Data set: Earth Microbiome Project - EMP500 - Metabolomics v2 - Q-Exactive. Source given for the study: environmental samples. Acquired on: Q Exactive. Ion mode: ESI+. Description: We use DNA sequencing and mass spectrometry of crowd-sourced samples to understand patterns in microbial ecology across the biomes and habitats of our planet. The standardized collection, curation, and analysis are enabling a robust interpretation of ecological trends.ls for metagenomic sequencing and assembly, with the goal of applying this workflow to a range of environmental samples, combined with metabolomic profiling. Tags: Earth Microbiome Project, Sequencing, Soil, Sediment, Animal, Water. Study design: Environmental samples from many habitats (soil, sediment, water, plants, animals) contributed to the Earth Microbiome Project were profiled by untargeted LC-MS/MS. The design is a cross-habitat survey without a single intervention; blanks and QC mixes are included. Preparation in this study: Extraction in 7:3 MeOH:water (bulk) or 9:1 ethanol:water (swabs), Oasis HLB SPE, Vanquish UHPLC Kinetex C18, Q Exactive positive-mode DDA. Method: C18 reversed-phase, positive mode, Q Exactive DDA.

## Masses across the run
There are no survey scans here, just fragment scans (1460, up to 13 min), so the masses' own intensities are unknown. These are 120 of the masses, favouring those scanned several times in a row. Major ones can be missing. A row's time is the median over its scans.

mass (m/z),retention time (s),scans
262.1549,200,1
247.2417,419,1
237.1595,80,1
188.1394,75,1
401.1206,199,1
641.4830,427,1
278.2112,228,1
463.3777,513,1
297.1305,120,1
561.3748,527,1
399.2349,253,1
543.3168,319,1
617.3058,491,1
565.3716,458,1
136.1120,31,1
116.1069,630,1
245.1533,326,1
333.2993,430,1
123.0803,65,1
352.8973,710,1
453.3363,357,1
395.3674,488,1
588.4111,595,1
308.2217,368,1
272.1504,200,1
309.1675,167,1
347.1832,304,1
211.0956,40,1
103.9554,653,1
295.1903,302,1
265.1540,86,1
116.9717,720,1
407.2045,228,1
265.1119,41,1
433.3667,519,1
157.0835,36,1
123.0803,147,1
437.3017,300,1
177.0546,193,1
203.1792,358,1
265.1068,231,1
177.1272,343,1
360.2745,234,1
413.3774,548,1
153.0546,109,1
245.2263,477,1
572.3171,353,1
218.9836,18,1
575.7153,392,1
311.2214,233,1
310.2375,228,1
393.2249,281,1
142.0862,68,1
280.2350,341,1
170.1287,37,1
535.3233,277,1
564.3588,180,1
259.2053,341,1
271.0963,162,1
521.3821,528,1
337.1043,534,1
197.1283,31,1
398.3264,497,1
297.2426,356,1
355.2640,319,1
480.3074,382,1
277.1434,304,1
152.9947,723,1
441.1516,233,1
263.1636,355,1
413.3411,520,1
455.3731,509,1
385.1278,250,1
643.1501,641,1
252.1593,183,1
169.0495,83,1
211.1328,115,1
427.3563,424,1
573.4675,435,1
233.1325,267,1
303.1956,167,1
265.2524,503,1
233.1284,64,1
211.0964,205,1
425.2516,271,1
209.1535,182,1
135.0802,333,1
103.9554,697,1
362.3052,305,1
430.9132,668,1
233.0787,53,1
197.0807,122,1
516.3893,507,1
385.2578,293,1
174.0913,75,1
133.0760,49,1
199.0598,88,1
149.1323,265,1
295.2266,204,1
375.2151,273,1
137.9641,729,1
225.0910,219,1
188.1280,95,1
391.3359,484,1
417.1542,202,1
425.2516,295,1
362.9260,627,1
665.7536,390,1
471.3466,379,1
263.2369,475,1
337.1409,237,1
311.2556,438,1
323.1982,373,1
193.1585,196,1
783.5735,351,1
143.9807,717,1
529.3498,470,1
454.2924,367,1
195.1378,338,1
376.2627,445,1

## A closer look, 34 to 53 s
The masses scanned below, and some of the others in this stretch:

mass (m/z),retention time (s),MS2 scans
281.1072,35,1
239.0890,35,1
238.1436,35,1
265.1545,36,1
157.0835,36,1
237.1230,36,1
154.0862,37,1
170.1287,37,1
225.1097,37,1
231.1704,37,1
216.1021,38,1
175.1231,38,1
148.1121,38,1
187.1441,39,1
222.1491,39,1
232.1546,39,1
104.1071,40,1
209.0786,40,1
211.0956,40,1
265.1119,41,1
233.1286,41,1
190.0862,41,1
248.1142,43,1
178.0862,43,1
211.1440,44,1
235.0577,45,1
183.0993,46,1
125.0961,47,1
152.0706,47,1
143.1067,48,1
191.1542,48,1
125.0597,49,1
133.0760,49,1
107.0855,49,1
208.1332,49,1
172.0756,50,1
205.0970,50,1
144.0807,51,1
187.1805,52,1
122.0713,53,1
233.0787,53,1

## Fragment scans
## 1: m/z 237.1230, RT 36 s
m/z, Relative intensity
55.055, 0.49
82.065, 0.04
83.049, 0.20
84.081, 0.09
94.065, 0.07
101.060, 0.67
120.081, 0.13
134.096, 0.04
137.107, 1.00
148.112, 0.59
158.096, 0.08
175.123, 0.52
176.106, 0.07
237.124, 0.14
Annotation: Composition C12H17N2O3+; not identified further.
Assigned peaks: 237.124 precursor; 176.106 C11H14NO+ (CH3NO2 lost); 175.123 C11H15N2+ (CH2O3 lost); 158.096 C11H12N+ (CH5NO3 lost); 148.112 C10H14N+ (C2H3NO3 lost); 137.107 C8H13N2+; 134.096 C9H12N+; 120.081 C8H10N+; 101.060 C5H9O2+; 94.065 C6H8N+; 84.081 C5H10N+; 83.049 C5H7O+; 55.055 C4H7+

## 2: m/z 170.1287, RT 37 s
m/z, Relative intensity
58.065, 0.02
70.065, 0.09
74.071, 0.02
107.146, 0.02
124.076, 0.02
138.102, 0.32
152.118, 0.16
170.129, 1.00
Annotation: Composition C8H16N3O+; not identified further.
Assigned peaks: 170.129 precursor; 152.118 C8H14N3+ (H2O lost); 138.102 C7H12N3+ (CH4O lost); 124.076 C7H10NO+ (CH6N2 lost); 70.065 C4H8N+; 58.065 C3H8N+

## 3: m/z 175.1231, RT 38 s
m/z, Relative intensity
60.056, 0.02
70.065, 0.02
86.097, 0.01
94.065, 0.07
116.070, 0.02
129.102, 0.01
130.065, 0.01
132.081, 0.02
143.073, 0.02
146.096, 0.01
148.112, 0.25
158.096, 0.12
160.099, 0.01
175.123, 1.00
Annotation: Composition C11H15N2+; not identified further.
Assigned peaks: 175.123 precursor; 158.096 C11H12N+ (NH3 lost); 148.112 C10H14N+ (HCN lost); 146.096 C10H12N+ (CH3N lost); 132.081 C9H10N+ (C2H5N lost); 130.065 C9H8N+ (C2H7N lost); 94.065 C6H8N+ (C5H7N lost); 86.097 C5H12N+ (C6H3N lost); 70.065 C4H8N+

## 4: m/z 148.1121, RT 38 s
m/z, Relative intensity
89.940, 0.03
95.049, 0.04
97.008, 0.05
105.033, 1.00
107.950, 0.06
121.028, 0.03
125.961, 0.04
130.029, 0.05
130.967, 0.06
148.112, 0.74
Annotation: Composition C10H14N+; not identified further. May be an in-source fragment.

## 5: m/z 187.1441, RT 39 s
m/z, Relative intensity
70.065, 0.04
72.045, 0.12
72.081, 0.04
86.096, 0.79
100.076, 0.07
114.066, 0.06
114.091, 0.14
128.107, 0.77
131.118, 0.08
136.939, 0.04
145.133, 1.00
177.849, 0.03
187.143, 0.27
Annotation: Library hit: N-(5-acetamidopentyl)acetamide; C9H18N2O2; [M+H]+; CC(=O)NCCCCCNC(C)=O.
Assigned peaks: 187.143 precursor; 145.133 C7H17N2O+ (C2H2O lost); 131.118 C6H15N2O+ (C3H4O lost); 128.107 C7H14NO+ (piece *CCCCCNC(C)=O); 114.091 C6H12NO+ (piece *CCCCNC(C)=O); 86.096 C5H12N+; 72.081 C4H10N+; 72.045 C3H6NO+

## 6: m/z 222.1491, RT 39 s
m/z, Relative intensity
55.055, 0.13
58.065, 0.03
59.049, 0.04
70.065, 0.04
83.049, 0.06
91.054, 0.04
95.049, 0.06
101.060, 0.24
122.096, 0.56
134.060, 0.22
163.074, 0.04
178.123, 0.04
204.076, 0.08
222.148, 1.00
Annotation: Composition C13H20NO2+; not identified further.
Assigned peaks: 222.148 precursor; 178.123 C11H16NO+ (C2H4O lost); 134.060 C8H8NO+ (C5H12O lost); 122.096 C8H12N+; 101.060 C5H9O2+; 95.049 C6H7O+; 91.054 C7H7+; 83.049 C5H7O+; 70.065 C4H8N+; 59.049 C3H7O+; 58.065 C3H8N+; 55.055 C4H7+
Chance of each structure for C13H20NO2 [M]+: Cc1cc(C)[n+](CCCCC(=O)O)c(C)c1 (in silico) 14%; other 86%

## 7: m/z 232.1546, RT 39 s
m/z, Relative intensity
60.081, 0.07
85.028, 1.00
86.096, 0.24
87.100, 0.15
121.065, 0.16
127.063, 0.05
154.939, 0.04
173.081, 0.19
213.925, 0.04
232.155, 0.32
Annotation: Lipid: CAR 4:0 (C11H21NO4, [M+H]+).
Assigned peaks: 232.155 precursor; 173.081 C8H13O4+ (C3H9N lost); 121.065 C8H9O+; 86.096 C5H12N+; 85.028 C4H5O2+; 60.081 C3H10N+

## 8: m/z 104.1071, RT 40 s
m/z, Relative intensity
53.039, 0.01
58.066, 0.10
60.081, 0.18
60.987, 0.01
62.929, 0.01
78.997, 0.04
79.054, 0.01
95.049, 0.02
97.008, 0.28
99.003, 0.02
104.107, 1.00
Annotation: Composition C5H14NO+; not identified further.

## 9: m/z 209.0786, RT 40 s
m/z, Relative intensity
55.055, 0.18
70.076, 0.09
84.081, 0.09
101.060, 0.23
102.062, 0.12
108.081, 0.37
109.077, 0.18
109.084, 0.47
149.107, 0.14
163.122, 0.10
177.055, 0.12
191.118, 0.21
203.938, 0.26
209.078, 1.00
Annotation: Small ions: 101.060 C5H9O2+, 55.055 C4H7+.

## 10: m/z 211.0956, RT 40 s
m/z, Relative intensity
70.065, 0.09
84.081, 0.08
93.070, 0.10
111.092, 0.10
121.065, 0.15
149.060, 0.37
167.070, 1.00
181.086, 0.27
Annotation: Composition C11H15O4+; not identified further.
Assigned peaks: 181.086 C10H13O3+ (CH2O lost); 167.070 C9H11O3+ (C2H4O lost); 149.060 C9H9O2+ (C2H6O2 lost); 121.065 C8H9O+ (C3H6O3 lost); 93.070 C7H9+

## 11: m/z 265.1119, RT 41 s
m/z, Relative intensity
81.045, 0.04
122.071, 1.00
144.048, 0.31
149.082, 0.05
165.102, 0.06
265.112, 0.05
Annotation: Composition C12H17N4OS+; not identified further. Class: Diazines.
Assigned peaks: 265.112 precursor; 165.102 C9H13N2O+; 149.082 C7H9N4+; 144.048 C6H10NOS+; 122.071 C6H8N3+

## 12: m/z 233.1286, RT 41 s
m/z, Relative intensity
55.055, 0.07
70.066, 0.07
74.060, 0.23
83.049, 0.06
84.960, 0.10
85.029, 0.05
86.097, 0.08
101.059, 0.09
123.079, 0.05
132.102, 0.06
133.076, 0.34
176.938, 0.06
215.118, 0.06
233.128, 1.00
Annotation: Composition C13H17N2O2+; not identified further. A better scan would help confirm this.
Assigned peaks: 233.128 precursor; 215.118 C13H15N2O+ (H2O lost); 133.076 C8H9N2+; 101.059 C5H9O2+; 86.097 C5H12N+; 85.029 C4H5O2+; 83.049 C5H7O+; 74.060 C3H8NO+; 70.066 C4H8N+; 55.055 C4H7+

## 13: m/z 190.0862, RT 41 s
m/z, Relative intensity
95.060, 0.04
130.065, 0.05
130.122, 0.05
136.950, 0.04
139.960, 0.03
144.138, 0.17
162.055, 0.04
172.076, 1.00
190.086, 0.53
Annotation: C11H12NO2+; most likely C11H11NO2 as [M+H]+. No structure assigned.
Assigned peaks: 190.086 precursor; 172.076 C11H10NO+ (H2O lost); 130.065 C9H8N+ (C2H4O2 lost)

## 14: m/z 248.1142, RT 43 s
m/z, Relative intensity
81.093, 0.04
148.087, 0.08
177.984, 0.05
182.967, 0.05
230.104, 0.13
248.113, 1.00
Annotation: Best ion formula, uncertain: C11H14N5O2+.
Assigned peaks: 248.113 precursor; 230.104 C11H12N5O+ (H2O lost); 148.087 C8H10N3+
Chance of each structure for C11H15N5O3 [M+H-H2O]+: Galidesivir, N=c1[nH]cnc2c(C3NC(CO)C(O)C3O)c[nH]c12 27%; other 73%

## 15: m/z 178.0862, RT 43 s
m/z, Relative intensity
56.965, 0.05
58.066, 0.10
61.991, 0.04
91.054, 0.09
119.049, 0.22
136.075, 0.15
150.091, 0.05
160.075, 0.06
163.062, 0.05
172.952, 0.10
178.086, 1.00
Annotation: Composition C10H12NO2+; not identified further.
Assigned peaks: 178.086 precursor; 163.062 C9H9NO2+•; 160.075 C10H10NO+ (H2O lost); 150.091 C9H12NO+ (CO lost); 136.075 C8H10NO+ (C2H2O lost); 119.049 C8H7O+ (C2H5NO lost); 91.054 C7H7+ (C3H5NO2 lost); 58.066 C3H8N+

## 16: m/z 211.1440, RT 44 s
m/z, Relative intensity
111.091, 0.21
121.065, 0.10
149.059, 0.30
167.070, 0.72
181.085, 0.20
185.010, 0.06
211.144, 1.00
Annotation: Composition C11H19N2O2+; not identified further. A better scan would help confirm this.

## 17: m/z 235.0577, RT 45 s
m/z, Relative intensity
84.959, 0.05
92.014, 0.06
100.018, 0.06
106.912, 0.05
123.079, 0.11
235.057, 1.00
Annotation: Composition C10H12NaO5+; not identified further. This ion alone may not settle the call.

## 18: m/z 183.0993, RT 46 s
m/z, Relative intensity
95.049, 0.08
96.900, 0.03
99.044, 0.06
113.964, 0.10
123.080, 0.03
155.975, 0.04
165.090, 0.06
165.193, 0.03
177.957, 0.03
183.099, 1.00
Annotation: Likely inorganic or metal-containing ion. A better scan would help confirm this.

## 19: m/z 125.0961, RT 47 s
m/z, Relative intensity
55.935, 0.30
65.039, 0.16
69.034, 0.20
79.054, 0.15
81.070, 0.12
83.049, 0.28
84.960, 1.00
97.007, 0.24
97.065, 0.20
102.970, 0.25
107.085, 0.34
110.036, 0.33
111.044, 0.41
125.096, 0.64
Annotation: Best ion formula, uncertain: C8H13O+.

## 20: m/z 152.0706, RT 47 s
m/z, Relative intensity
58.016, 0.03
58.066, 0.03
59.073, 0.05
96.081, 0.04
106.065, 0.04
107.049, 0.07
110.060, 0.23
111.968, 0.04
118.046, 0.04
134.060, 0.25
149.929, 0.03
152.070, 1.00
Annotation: C8H10NO2+; most likely C8H9NO2 as [M+H]+. No structure assigned.
Assigned peaks: 152.070 precursor; 134.060 C8H8NO+ (H2O lost); 110.060 C6H8NO+ (C2H2O lost); 107.049 C7H7O+ (CH3NO lost); 106.065 C7H8N+ (CH2O2 lost); 96.081 C6H10N+ (C2O2 lost)

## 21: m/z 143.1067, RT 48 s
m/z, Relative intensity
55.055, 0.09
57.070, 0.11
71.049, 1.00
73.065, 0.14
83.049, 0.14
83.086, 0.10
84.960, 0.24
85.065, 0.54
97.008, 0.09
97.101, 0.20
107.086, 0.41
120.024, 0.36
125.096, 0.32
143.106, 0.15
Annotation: C8H15O2+; most likely C8H14O2 as [M+H]+. No structure assigned.
Assigned peaks: 143.106 precursor; 125.096 C8H13O+ (H2O lost); 107.086 C8H11+ (2 H2O lost); 97.101 C7H13+ (CH2O2 lost); 85.065 C5H9O+ (C3H6O lost); 83.086 C6H11+ (C2H4O2 lost); 83.049 C5H7O+ (C3H8O lost); 73.065 C4H9O+ (C4H6O lost); 71.049 C4H7O+ (C4H8O lost); 57.070 C4H9+ (C4H6O2 lost); 55.055 C4H7+ (C4H8O2 lost)

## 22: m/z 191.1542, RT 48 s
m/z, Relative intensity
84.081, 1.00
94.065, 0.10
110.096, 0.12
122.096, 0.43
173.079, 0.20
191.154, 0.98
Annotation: C12H19N2+; most likely C12H18N2 as [M+H]+. No structure assigned.
Assigned peaks: 191.154 precursor; 122.096 C8H12N+ (C4H7N lost); 110.096 C7H12N+ (C5H7N lost); 94.065 C6H8N+ (C6H11N lost); 84.081 C5H10N+

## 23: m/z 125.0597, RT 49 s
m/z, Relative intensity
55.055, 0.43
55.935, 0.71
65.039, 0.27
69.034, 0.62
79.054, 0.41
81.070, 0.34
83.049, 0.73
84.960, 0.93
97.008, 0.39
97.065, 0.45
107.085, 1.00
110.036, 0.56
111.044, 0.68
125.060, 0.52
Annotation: C7H9O2+; most likely C7H8O2 as [M+H]+. No structure assigned.
Assigned peaks: 125.060 precursor; 111.044 C6H7O2+ (CH2 lost); 110.036 C6H6O2+•; 97.065 C6H9O+ (CO lost); 83.049 C5H7O+ (C2H2O lost); 81.070 C6H9+ (CO2 lost); 79.054 C6H7+ (CH2O2 lost); 69.034 C4H5O+ (C3H4O lost); 65.039 C5H5+ (C2H4O2 lost); 55.055 C4H7+ (C3H2O2 lost)

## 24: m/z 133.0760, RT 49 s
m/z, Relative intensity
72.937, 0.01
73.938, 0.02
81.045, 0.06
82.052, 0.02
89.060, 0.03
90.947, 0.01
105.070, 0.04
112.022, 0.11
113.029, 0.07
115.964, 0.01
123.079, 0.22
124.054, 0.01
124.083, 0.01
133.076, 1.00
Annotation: Composition C8H9N2+; not identified further. A better scan would help confirm this.

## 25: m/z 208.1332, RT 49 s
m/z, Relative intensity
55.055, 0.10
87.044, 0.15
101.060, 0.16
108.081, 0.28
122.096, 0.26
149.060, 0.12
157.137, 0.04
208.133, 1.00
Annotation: Composition C12H18NO2+; not identified further. A better scan would help confirm this.
Assigned peaks: 208.133 precursor; 149.060 C9H9O2+ (C3H9N lost); 122.096 C8H12N+ (C4H6O2 lost); 108.081 C7H10N+; 101.060 C5H9O2+; 87.044 C4H7O2+; 55.055 C4H7+

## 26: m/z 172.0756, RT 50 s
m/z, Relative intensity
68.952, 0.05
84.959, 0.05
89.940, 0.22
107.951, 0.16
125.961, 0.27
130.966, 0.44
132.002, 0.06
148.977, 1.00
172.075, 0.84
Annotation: Composition C11H10NO+; not identified further. This ion alone may not settle the call. Some main peaks are unassigned, so the spectrum may be mixed.

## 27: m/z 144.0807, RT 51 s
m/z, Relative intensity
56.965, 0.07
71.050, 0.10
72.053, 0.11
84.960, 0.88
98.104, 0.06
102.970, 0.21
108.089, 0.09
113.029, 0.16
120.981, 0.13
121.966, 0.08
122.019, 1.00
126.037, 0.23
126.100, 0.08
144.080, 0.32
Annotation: Best ion formula, uncertain: C10H10N+. A better scan would help confirm this.

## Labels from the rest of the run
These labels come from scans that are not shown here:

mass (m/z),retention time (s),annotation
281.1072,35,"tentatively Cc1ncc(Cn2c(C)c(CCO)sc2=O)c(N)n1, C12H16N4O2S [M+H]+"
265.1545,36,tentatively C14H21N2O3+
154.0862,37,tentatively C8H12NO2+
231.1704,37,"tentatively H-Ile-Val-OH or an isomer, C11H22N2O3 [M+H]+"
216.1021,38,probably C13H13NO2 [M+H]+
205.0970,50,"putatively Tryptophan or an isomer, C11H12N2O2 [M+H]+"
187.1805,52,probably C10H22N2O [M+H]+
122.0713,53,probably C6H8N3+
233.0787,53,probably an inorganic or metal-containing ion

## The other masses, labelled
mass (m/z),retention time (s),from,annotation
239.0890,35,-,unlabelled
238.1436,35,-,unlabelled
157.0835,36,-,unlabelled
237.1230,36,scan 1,C12H17N2O3+
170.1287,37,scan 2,C8H16N3O+
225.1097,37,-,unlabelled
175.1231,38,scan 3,C11H15N2+
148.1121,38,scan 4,probably C10H14N+
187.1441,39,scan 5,"putatively N-(5-acetamidopentyl)acetamide, C9H18N2O2 [M+H]+"
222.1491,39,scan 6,C13H20NO2+
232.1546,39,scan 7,"CAR 4:0, C11H21NO4 [M+H]+"
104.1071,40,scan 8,probably C5H14NO+
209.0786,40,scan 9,unlabelled
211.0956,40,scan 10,C11H15O4+
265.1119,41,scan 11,C12H17N4OS+
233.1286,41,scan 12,probably C13H17N2O2+
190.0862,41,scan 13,probably C11H11NO2 [M+H]+
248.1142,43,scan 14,tentatively C11H14N5O2+
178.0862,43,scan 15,C10H12NO2+
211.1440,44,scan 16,probably C11H19N2O2+
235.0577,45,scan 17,probably C10H12NaO5+
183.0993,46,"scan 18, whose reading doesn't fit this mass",unlabelled
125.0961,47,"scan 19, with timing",probably [M+H-H2O]+ of the molecule that gives 143.1067 (C8H14O2)
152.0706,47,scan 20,probably C8H9NO2 [M+H]+
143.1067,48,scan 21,probably C8H14O2 [M+H]+
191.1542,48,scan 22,probably C12H18N2 [M+H]+
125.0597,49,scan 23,probably C7H8O2 [M+H]+
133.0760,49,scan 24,probably C8H9N2+
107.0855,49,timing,probably [M+H-2H2O]+ of the molecule that gives 143.1067 (C8H14O2)
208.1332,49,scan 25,probably C12H18NO2+
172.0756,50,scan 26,probably C11H10NO+ (the spectrum may be mixed)
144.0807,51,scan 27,tentatively C10H10N+

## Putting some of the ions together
- At 48 s, 3 masses probably come from one molecule, C8H14O2: 143.1067 [M+H]+, 125.0961 [M+H-H2O]+ and 107.0855 [M+H-2H2O]+.